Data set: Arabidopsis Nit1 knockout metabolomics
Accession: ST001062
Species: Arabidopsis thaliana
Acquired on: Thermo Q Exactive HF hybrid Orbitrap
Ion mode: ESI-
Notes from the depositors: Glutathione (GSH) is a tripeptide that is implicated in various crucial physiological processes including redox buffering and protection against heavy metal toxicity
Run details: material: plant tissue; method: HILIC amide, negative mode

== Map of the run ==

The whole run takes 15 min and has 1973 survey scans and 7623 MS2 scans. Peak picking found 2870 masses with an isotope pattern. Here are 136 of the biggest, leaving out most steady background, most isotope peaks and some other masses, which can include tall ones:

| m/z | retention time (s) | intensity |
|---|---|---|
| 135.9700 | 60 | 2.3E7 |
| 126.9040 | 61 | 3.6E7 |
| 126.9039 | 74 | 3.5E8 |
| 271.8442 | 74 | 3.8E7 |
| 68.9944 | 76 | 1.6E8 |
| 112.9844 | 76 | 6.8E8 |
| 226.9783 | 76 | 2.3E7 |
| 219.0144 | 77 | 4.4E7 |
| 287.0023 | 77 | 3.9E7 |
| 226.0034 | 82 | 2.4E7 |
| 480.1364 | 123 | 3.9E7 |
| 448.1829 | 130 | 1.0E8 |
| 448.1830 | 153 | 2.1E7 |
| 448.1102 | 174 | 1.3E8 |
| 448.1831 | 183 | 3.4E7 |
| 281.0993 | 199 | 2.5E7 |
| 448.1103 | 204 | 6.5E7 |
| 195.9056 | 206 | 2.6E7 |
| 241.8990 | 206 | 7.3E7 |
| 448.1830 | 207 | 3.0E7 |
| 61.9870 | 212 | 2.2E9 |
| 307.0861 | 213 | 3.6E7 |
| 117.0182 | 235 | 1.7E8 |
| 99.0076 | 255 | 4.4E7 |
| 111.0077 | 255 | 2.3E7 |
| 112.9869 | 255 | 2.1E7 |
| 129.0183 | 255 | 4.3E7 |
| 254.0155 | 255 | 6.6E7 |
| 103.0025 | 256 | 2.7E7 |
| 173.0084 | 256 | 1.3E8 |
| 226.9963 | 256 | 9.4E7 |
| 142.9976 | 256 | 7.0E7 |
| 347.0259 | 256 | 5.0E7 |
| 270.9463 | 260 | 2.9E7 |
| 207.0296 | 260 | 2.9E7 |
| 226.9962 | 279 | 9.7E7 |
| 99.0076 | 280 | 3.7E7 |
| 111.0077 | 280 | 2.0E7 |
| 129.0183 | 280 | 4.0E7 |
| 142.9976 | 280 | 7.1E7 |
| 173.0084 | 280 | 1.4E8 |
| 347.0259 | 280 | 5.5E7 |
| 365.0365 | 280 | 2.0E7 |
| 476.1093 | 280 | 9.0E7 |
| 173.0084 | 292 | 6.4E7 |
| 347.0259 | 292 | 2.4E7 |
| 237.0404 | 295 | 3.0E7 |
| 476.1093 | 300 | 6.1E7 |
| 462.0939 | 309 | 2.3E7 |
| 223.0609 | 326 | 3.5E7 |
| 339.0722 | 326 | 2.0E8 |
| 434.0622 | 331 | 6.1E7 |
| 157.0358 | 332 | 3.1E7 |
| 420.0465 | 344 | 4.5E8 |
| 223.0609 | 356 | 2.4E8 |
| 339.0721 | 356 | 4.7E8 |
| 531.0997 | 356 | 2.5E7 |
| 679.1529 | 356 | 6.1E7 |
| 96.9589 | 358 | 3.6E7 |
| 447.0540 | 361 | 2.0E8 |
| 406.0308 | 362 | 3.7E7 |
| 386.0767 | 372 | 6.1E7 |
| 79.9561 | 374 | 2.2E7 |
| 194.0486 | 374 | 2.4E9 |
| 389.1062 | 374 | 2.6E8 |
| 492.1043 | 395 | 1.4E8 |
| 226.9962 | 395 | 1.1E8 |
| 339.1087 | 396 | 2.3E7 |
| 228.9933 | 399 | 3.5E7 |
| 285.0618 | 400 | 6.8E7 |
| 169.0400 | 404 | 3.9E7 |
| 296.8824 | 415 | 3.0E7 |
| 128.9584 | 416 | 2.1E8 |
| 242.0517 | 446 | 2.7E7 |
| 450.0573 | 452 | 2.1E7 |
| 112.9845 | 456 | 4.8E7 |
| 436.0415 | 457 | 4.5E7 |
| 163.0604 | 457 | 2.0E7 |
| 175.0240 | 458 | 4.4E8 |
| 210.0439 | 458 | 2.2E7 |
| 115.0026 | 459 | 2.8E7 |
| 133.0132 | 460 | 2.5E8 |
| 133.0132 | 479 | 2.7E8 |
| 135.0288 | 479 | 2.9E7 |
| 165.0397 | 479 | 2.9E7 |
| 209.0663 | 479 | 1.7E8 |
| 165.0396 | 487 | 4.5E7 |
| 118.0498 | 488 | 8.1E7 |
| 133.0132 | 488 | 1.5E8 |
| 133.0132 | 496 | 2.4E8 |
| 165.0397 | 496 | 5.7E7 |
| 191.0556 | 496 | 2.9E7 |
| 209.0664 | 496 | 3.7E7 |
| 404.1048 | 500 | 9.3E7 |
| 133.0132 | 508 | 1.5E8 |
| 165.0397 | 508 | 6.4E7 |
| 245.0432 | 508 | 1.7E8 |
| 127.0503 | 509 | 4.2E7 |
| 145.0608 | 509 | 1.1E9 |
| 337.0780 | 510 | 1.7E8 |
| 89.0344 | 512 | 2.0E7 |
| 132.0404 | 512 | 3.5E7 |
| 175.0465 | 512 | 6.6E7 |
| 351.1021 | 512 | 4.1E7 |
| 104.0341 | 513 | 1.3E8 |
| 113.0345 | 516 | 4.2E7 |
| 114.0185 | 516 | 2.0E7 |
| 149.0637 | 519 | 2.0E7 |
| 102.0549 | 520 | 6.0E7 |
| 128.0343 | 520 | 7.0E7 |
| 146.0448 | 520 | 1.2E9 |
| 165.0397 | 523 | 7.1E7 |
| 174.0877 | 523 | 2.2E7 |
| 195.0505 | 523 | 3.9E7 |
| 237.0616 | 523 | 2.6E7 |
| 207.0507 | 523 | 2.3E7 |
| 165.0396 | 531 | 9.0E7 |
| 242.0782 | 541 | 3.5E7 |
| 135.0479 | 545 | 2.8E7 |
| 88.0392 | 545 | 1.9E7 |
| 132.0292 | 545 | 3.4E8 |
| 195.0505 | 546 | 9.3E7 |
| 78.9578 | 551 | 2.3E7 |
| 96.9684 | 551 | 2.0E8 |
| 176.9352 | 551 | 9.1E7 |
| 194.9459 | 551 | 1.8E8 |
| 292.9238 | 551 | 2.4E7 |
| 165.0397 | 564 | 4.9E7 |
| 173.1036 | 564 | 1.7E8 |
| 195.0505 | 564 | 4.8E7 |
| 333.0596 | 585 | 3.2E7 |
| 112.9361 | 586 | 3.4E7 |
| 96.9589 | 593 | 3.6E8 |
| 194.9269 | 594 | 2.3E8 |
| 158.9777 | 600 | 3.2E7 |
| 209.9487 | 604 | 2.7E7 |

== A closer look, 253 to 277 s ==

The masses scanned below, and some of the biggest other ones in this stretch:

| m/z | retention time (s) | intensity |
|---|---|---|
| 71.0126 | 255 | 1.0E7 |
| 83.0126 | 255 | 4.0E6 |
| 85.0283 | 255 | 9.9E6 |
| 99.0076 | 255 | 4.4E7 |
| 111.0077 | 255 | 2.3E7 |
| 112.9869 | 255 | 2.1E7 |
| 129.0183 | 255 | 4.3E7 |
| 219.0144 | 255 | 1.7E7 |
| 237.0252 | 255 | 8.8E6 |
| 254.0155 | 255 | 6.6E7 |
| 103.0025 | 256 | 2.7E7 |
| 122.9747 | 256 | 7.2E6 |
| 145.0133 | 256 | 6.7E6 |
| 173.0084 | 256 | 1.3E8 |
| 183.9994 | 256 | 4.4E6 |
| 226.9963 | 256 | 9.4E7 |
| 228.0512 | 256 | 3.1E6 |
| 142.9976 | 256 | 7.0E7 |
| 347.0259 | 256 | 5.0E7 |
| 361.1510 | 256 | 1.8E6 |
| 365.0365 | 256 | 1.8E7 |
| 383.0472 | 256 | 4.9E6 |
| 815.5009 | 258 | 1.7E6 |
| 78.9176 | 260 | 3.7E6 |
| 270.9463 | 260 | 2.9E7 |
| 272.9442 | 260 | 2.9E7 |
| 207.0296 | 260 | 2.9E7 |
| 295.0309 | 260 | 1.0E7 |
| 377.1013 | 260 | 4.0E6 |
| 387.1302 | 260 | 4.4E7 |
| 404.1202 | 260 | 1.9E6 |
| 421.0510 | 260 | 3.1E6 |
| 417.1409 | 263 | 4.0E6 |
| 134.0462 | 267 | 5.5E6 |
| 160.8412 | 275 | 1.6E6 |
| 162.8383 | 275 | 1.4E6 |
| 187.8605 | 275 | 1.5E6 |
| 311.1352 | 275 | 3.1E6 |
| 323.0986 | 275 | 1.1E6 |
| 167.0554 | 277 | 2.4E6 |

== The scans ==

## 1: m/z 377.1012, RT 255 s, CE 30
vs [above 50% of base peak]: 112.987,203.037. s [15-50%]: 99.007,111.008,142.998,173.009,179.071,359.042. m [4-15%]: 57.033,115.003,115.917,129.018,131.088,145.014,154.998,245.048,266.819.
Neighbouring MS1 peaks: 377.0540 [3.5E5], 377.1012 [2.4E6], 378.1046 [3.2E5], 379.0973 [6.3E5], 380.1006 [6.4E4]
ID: [M+Cl]- of C16H22O8; a weak lead is coniferin, COc1cc(C=CCO)ccc1OC1OC(CO)C(O)C(O)C1O or something close to it. This scan alone may not settle the call. (p = 0.59).
Fragment ions: 57.033 = C3H5O- | 99.007 = C4H3O3- | 111.008 = C5H3O3- | 112.987 = C4HO4- | 115.003 = C4H3O4- | 129.018 = C5H5O4- | 142.998 = C5H3O5- | 145.014 = C5H5O5- | 173.009 = C6H5O6-
Ranked candidates for C16H22O8 [M+Cl]-: coniferin, COc1cc(C=CCO)ccc1OC1OC(CO)C(O)C(O)C1O: 0.37 | other: 0.63

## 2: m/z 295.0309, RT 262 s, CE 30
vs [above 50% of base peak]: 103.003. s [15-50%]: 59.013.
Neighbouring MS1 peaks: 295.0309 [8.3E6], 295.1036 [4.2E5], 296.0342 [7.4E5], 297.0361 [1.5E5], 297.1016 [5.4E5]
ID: Ion formula probably C9H11O11-. (p = 0.73).
Fragment ions: 59.013 = C2H3O2- | 103.003 = C3H3O4- loss of C6H8O7

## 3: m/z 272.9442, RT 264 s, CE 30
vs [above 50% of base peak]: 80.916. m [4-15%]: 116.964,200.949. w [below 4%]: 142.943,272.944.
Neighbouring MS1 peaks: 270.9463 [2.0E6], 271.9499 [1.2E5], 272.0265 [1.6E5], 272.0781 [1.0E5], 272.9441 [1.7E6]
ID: Likely inorganic or metal-containing ion. (p = 0.80)

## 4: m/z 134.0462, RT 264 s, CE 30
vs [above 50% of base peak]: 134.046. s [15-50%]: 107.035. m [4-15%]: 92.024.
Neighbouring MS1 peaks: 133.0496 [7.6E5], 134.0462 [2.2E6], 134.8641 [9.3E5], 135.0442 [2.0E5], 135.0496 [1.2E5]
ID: C5H4N5-; most likely C5H5N5 as [M-H]-. No structure assigned. This scan alone may not settle the call. (p = 0.92).
Fragment ions: 92.024 = C4H2N3- loss of CH2N2 | 107.035 = C4H3N4- loss of HCN | 134.046 = C5H4N5- precursor
Ranked candidates for C5H5N5 [M-H]-: Adenine, Nc1nc[nH]c2ncnc1-2: 0.26 | 1H-Pyrazolo[3,4-d]pyrimidin-4-amine, Nc1ncnc2[nH]ncc12: 0.06 | other: 0.68

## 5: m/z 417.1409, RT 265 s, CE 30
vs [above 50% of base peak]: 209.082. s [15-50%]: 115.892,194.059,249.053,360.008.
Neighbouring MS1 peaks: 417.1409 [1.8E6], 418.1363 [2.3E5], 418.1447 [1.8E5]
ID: Ion formula C18H25O11-; adduct and structure open. This scan alone may not settle the call.

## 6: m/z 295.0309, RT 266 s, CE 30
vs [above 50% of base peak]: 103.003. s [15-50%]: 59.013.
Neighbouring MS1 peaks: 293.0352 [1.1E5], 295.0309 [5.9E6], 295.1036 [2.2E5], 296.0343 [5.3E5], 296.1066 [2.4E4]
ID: Ion formula probably C9H11O11-. (p = 0.73).
Fragment ions: 59.013 = C2H3O2- | 103.003 = C3H3O4- loss of C6H8O7

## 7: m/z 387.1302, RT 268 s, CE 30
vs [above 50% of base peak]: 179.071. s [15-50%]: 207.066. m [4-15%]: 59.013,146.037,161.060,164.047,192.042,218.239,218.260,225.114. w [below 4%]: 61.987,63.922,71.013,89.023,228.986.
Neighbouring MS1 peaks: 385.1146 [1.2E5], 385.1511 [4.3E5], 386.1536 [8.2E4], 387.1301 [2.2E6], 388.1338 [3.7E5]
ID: This mass peaks at the same time as that of scan 1, and the two masses fit one molecule, C16H22O8, as [M+Cl]- there and [M+HCOO]- here. The ion is then C17H23O10-.
Fragment ions: 59.013 = C2H3O2- | 161.060 = C10H9O2- | 179.071 = C10H11O3-

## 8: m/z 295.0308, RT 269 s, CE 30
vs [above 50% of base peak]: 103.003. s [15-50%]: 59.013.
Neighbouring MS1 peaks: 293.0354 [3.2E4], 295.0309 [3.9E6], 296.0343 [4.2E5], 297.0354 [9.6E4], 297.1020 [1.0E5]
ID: Ion formula probably C9H11O11-. This scan alone may not settle the call. (p = 0.88).
Fragment ions: 59.013 = C2H3O2- | 103.003 = C3H3O4- loss of C6H8O7
Ranked candidates for C9H12O11 [M-H]-: O=C1OC(O)(CO)C(=O)OC(O)(CO)C(=O)OC1CO: 0.10 | O=COC1OC(OC(C(=O)O)C(=O)O)C(O)C(O)C1O: 0.05 | other: 0.85

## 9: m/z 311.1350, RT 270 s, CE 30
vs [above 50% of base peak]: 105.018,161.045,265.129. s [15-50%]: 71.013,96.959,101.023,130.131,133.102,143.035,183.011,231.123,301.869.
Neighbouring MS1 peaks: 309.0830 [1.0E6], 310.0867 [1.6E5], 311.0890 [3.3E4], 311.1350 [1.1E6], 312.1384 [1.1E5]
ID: Ion formula C12H23O9-; adduct and structure open. (p = 0.97).
Fragment ions: 71.013 = C3H3O2- | 101.023 = C4H5O3- | 105.018 = C3H5O4- | 133.102 = C10H13- | 143.035 = C6H7O4- | 161.045 = C6H9O5- loss of C6H14O4 | 231.123 = C11H19O5- loss of CH4O4

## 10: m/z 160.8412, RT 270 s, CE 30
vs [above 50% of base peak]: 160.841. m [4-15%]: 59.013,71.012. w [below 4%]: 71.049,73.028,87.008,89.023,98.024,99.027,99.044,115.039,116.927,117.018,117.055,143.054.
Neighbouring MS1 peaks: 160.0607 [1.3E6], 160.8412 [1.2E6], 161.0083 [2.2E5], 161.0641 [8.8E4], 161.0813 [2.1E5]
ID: Unknown.

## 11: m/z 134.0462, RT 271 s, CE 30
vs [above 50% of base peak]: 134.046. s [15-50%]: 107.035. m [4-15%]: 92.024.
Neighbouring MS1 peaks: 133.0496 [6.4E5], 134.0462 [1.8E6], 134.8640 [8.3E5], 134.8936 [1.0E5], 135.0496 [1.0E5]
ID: C5H4N5-; most likely C5H5N5 as [M-H]-. No structure assigned. This scan alone may not settle the call. (p = 0.90).
Fragment ions: 92.024 = C4H2N3- loss of CH2N2 | 107.035 = C4H3N4- loss of HCN | 134.046 = C5H4N5- precursor
Ranked candidates for C5H5N5 [M-H]-: Adenine, Nc1nc[nH]c2ncnc1-2: 0.29 | 1H-Pyrazolo[3,4-d]pyrimidin-4-amine, Nc1ncnc2[nH]ncc12: 0.06 | other: 0.65

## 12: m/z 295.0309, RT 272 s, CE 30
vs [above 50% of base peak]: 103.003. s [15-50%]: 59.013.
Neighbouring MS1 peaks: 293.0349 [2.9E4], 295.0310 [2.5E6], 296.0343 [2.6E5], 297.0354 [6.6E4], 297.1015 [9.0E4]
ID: Ion formula probably C9H11O11-. This scan alone may not settle the call. (p = 0.83).
Fragment ions: 59.013 = C2H3O2- | 103.003 = C3H3O4- loss of C6H8O7
Ranked candidates for C9H12O11 [M-H]-: O=COC1OC(OC(C(=O)O)C(=O)O)C(O)C(O)C1O: 0.17 | O=C1OC(O)(CO)C(=O)OC(O)(CO)C(=O)OC1CO: 0.07 | other: 0.76

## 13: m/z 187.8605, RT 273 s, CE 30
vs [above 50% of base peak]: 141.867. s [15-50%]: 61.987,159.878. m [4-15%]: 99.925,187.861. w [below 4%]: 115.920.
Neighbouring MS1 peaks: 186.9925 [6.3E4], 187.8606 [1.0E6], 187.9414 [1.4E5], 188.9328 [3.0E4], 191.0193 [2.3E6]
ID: Likely inorganic or metal-containing ion. (p = 0.80)

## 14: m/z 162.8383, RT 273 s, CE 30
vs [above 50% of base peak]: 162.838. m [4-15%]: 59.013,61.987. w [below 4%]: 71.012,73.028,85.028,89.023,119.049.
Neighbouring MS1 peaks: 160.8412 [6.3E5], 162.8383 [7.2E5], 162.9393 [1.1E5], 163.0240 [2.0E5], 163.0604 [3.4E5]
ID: No confident match or formula.

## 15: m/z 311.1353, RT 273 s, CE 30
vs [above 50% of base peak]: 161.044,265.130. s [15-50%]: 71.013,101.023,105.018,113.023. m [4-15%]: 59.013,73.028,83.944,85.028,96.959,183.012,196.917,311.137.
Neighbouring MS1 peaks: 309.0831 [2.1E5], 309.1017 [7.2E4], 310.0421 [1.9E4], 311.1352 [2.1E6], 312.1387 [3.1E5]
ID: Ion formula C12H23O9-; adduct and structure open. (p = 0.97).
Fragment ions: 59.013 = C2H3O2- | 71.013 = C3H3O2- | 73.028 = C3H5O2- | 85.028 = C4H5O2- | 101.023 = C4H5O3- | 105.018 = C3H5O4- | 113.023 = C5H5O3- | 161.044 = C6H9O5- loss of C6H14O4 | 183.012 = C4H7O8- loss of C8H16O

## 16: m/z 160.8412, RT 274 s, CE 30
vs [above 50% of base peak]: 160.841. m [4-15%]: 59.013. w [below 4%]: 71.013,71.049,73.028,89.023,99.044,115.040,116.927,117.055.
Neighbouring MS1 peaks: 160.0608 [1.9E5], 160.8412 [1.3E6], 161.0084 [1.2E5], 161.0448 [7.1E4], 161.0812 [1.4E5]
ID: Not annotated.

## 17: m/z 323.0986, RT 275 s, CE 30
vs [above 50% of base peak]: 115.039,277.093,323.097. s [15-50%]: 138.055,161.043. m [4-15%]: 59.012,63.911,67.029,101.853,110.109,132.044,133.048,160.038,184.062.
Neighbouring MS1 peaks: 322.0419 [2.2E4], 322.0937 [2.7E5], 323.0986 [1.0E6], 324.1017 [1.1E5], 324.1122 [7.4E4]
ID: Ion formula probably C12H19O10-.

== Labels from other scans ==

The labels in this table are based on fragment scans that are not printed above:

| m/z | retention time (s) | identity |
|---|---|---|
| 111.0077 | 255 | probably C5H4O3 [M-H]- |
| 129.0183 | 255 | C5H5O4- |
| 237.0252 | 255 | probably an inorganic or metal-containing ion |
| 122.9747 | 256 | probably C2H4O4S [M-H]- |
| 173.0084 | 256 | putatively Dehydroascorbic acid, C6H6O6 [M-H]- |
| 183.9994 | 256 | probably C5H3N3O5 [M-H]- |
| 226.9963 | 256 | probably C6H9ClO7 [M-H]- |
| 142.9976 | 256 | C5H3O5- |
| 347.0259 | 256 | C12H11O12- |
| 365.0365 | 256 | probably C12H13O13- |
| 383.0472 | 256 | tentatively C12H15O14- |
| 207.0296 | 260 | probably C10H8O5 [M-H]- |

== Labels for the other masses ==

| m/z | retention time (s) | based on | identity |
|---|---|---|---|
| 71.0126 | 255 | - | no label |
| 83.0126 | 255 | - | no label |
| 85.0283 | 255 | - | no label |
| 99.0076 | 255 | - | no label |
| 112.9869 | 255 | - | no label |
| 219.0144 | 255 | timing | probably [M+HCOO]- of the molecule that gives 173.0084 (putatively Dehydroascorbic acid) |
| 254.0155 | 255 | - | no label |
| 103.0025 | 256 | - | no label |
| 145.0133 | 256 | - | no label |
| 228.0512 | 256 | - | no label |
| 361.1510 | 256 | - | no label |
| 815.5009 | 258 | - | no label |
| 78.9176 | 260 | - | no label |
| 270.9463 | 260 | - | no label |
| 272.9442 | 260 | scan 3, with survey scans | probably an isotope peak of 270.9463 |
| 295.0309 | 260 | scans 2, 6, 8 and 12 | tentatively C9H11O11- |
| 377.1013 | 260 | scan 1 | tentatively coniferin or an isomer, C16H22O8 [M+Cl]- |
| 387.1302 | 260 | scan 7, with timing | probably [M+HCOO]- of the molecule that gives 377.1013 (tentatively coniferin or an isomer) |
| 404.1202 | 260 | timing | probably [M+NO3]- of the molecule that gives 377.1013 (tentatively coniferin or an isomer) |
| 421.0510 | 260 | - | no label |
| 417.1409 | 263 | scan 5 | probably C18H25O11- |
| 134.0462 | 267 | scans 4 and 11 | probably C5H5N5 [M-H]- |
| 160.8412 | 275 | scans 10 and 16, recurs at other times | no label (perhaps background, or a peak's tail) |
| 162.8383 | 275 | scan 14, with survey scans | probably an isotope peak of 160.8412 |
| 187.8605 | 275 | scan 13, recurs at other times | probably an inorganic or metal-containing ion (perhaps background, or a peak's tail) |
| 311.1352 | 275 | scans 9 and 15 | C12H23O9- |
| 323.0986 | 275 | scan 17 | tentatively C12H19O10- |
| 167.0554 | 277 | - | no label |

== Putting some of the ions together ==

- At 256 s, 2 masses probably come from one molecule, putatively Dehydroascorbic acid (C6H6O6): 173.0084 [M-H]- and 219.0144 [M+HCOO]-.
- At 260 s, 3 masses probably come from one molecule, tentatively coniferin or an isomer (C16H22O8): 377.1013 [M+Cl]-, 387.1302 [M+HCOO]- and 404.1202 [M+NO3]-.